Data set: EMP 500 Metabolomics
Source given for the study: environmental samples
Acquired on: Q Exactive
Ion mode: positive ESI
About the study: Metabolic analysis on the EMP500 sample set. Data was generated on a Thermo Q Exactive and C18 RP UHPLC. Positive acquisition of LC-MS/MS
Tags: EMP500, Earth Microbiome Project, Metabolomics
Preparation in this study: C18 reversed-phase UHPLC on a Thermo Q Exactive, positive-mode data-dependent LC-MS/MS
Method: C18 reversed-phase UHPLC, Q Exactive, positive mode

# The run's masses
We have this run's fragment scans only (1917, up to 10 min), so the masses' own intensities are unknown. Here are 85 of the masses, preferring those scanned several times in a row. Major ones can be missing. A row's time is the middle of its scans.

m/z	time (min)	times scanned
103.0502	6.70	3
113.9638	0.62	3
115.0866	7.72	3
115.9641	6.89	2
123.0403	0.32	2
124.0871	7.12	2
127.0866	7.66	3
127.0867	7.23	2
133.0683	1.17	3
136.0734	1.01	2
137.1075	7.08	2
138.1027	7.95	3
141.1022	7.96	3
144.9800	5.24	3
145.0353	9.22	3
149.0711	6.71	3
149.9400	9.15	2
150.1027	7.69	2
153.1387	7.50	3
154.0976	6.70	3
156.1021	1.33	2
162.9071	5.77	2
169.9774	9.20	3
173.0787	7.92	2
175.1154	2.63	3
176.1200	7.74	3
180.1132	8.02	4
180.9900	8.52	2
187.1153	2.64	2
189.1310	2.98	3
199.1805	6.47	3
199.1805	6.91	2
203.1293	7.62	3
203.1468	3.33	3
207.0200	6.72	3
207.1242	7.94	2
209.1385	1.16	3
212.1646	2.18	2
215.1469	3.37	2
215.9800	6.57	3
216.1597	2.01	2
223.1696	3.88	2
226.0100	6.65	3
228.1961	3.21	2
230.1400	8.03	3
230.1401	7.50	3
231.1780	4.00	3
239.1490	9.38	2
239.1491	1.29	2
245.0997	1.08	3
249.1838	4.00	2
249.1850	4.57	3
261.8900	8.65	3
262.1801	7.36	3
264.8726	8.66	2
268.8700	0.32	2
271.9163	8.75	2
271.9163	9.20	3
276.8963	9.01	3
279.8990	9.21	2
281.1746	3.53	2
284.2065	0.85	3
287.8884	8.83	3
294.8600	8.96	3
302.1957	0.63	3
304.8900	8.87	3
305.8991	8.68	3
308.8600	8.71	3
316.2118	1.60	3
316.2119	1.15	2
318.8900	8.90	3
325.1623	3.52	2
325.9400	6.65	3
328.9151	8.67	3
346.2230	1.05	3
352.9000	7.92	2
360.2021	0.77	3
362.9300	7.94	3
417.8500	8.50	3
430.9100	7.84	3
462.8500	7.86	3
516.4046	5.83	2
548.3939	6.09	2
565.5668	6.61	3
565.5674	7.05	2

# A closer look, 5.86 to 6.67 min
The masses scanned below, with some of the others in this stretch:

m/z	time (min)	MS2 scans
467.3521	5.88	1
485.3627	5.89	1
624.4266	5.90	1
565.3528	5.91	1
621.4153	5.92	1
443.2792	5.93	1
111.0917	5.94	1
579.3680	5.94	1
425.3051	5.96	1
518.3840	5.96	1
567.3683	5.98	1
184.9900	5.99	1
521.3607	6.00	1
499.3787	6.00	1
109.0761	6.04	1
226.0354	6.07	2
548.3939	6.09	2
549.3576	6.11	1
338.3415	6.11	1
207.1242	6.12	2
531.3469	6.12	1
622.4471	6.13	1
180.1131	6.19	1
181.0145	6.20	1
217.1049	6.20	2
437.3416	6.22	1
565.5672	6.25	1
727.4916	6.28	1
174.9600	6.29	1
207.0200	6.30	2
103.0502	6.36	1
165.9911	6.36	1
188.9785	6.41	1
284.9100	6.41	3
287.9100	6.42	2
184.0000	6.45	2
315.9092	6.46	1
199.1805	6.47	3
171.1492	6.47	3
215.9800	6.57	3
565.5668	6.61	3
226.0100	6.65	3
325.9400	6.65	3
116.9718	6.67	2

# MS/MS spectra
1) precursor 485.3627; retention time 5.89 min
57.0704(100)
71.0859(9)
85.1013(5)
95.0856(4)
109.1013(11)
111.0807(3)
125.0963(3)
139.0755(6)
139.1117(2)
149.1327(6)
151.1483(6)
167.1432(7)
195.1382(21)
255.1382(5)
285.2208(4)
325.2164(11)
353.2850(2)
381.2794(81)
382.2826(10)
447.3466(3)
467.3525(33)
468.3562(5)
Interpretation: Fragments: 467.3525 C31H47O3+, 381.2794 C26H37O2+, 57.0704 C4H9+. Ion formula C31H49O4+; adduct and structure open. Confidence 0.99.

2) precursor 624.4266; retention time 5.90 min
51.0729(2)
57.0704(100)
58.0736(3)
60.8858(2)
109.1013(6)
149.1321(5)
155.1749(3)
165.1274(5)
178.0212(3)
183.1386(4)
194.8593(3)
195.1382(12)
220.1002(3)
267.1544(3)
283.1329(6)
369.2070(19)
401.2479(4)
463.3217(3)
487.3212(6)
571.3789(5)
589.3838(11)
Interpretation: Fragments with one fitting formula: 149.1321 C11H17+, 109.1013 C8H13+, 57.0704 C4H9+.

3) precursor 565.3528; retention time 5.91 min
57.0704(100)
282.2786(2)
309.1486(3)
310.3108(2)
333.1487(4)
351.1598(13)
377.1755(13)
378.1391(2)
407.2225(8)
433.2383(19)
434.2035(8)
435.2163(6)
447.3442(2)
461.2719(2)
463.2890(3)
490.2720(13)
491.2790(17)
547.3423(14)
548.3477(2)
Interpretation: Assigned product ions: 547.3423 C35H47O5+, 491.2790 C31H39O5+, 433.2383 C28H33O4+, 377.1755 C24H25O4+, 351.1598 C22H23O4+, 57.0704 C4H9+. Formula only (level 4): ion C35H49O6+; adduct uncertain.

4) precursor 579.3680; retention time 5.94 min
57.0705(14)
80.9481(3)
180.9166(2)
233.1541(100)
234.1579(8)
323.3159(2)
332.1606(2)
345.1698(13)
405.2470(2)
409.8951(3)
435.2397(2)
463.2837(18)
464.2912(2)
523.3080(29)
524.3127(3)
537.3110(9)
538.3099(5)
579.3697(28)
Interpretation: Neutral losses: C4H8 to 523.3080. Fragments with one fitting formula: 57.0705 C4H9+.

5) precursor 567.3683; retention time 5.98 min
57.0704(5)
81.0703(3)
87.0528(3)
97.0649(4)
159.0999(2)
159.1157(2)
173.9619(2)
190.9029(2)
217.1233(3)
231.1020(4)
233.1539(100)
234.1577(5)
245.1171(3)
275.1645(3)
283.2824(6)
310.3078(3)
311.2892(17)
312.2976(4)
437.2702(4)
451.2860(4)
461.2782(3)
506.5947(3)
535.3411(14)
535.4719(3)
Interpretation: Neutral losses: CH4O to 535.3411. Fragments with one fitting formula: 57.0704 C4H9+.

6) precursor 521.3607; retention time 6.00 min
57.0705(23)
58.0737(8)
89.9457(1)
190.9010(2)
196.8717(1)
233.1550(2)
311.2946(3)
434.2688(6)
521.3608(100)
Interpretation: Ion formula C32H50NaO4+; adduct and structure open. Another ion of the same compound would help confirm this. Confidence 0.95.

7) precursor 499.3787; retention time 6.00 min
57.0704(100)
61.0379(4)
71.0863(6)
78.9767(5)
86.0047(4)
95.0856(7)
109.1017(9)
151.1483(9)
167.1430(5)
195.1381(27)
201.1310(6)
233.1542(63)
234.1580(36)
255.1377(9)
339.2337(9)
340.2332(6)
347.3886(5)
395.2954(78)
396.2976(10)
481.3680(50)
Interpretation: Assigned product ions: 481.3680 C32H49O3+, 395.2954 C27H39O2+, 233.1542 C15H21O2+, 195.1381 C12H19O2+, 151.1483 C11H19+, 57.0704 C4H9+. Ion formula C32H51O4+; adduct and structure open. Confidence 0.97.

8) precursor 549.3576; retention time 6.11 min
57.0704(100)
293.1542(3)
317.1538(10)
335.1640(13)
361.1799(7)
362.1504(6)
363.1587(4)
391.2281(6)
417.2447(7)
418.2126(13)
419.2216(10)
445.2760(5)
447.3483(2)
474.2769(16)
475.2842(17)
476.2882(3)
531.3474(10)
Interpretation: Assigned product ions: 531.3474 C35H47O4+, 475.2842 C31H39O4+, 419.2216 C27H31O4+, 335.1640 C22H23O3+, 317.1538 C22H21O2+, 57.0704 C4H9+. Ion formula probably C35H49O5+. Confidence 0.64.

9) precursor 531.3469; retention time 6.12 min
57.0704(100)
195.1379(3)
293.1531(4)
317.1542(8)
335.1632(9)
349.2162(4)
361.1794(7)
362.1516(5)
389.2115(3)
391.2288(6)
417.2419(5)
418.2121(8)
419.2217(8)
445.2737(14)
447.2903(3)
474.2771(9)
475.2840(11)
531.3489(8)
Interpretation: Formula candidates: C35H47O4+, score 0.71. Under C35H47O4+: assigned product ions: 445.2737 C30H37O3+, 57.0704 C4H9+. Neutral losses: C4H8 to 475.2840.

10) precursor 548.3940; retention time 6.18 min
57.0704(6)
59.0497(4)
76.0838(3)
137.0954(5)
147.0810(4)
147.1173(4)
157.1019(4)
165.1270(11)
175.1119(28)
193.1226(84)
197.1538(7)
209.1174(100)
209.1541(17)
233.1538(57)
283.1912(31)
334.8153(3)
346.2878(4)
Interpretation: Formula candidates: C32H54NO6+, score 0.81. Under C32H54NO6+: assigned ions: 283.1912 C16H27O4+, 233.1538 C15H21O2+, 209.1174 C12H17O3+, 193.1226 C12H17O2+.

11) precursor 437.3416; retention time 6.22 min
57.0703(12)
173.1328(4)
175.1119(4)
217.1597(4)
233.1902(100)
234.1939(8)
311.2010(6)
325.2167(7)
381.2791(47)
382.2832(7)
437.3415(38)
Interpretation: Assigned product ions: 381.2791 C26H37O2+, 325.2167 C22H29O2+, 311.2010 C21H27O2+, 233.1902 C16H25O+, 175.1119 C12H15O+, 57.0703 C4H9+. Ion formula C30H45O2+; adduct and structure open. Confidence 0.98.
Chance of each structure for C30H44O2 [M+H]+: COc1c(C(C)(C)C)cc(C=C2C=C(C(C)(C)C)C(=O)C(C(C)(C)C)=C2)cc1C(C)(C)C, p=0.17; CC(C)(C)c1cc(C=Cc2cc(C(C)(C)C)c(O)c(C(C)(C)C)c2)cc(C(C)(C)C)c1O, p=0.10; something else, p=0.73

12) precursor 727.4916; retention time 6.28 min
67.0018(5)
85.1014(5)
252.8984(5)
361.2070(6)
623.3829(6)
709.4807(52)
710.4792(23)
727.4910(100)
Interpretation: Assigned ions: 709.4807 C45H66NaO5+, 85.1014 C6H13+. Ion formula probably C45H68NaO6+. Confidence 0.59.
Chance of each structure for C45H68O6 [M+Na]+: CCCC1C2(O)CC3CCC4CC5(C)C6CC(C)(C(=O)O)CCC6(C)CCC5(C)C5CCC1(C(Cc1ccc(CCOC)cc1)O2)C3(CO)C45C, p=0.10; something else, p=0.90

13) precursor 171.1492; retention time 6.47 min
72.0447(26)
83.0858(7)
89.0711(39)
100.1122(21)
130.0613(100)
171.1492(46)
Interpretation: Fragment formulas: 89.0711 C3H9N2O+, 72.0447 C3H6NO+. Ion C9H19N2O+, likely [M+H]+ of C9H18N2O; structure open.

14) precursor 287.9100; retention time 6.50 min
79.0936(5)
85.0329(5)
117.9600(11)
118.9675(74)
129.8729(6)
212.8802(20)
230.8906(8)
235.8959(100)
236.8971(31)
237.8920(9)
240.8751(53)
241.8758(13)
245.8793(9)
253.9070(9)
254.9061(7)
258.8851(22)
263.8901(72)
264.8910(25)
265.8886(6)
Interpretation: Likely inorganic or metal-containing ion. Confidence 0.80.

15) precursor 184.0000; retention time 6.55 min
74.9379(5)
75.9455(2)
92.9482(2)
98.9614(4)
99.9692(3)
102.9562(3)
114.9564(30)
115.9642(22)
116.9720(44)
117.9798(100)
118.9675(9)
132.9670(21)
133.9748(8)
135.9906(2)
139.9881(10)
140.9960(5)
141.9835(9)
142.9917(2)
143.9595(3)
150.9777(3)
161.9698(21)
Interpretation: Likely inorganic or metal-containing ion. Confidence 0.80.

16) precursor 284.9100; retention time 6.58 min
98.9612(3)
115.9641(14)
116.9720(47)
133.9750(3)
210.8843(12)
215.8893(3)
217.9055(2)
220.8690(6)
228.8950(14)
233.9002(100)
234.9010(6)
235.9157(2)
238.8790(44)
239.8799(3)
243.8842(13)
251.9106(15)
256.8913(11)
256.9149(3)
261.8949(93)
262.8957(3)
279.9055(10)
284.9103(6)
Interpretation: Likely inorganic or metal-containing ion. Confidence 0.80.

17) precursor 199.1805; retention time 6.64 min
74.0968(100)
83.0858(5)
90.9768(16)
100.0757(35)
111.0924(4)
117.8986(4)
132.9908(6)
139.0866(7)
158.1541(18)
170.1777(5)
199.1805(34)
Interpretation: Assigned ions: 158.1541 C9H20NO+, 100.0757 C5H10NO+, 74.0968 C4H12N+. Ion C11H23N2O+, likely [M+H]+ of C11H22N2O; structure open. Confidence 0.84.
Chance of each structure for C11H22N2O [M+H]+: 3-cyclohexyl-1,1-diethylurea, CCN(CC)C(=O)NC1CCCCC1, p=0.36; something else, p=0.64

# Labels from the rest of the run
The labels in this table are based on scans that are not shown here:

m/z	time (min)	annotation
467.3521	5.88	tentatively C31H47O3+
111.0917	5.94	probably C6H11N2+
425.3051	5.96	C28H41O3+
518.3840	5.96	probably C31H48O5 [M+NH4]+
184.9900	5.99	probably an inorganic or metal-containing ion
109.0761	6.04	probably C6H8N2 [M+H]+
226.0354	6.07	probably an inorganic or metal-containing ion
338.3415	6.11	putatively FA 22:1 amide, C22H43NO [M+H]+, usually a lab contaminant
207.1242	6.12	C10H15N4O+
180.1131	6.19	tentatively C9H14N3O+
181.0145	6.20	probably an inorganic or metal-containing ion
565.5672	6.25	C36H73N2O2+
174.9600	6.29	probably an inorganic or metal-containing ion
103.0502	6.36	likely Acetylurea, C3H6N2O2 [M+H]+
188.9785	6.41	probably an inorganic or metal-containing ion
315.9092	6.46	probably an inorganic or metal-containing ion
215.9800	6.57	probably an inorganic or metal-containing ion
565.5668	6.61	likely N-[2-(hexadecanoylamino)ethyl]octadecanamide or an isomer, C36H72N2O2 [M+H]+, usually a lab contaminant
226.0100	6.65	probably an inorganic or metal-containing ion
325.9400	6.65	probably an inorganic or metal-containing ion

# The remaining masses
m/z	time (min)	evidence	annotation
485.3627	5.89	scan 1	C31H49O4+
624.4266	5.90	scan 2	no label
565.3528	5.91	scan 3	C35H49O6+
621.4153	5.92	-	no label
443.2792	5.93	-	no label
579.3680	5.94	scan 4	no label
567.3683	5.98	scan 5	no label
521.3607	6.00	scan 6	probably C32H50NaO4+
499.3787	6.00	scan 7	C32H51O4+
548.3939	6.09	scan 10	no label
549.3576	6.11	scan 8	tentatively C35H49O5+
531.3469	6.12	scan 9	no label
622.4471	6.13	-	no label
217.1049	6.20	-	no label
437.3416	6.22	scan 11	C30H45O2+
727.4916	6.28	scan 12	tentatively C45H68NaO6+
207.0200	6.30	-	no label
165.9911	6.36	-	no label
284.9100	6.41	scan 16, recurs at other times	probably an inorganic or metal-containing ion (perhaps background, or a peak's tail)
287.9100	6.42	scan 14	probably an inorganic or metal-containing ion
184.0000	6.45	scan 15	probably an inorganic or metal-containing ion
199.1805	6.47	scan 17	probably C11H22N2O [M+H]+
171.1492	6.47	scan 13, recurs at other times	probably C9H18N2O [M+H]+ (perhaps background, or a peak's tail)
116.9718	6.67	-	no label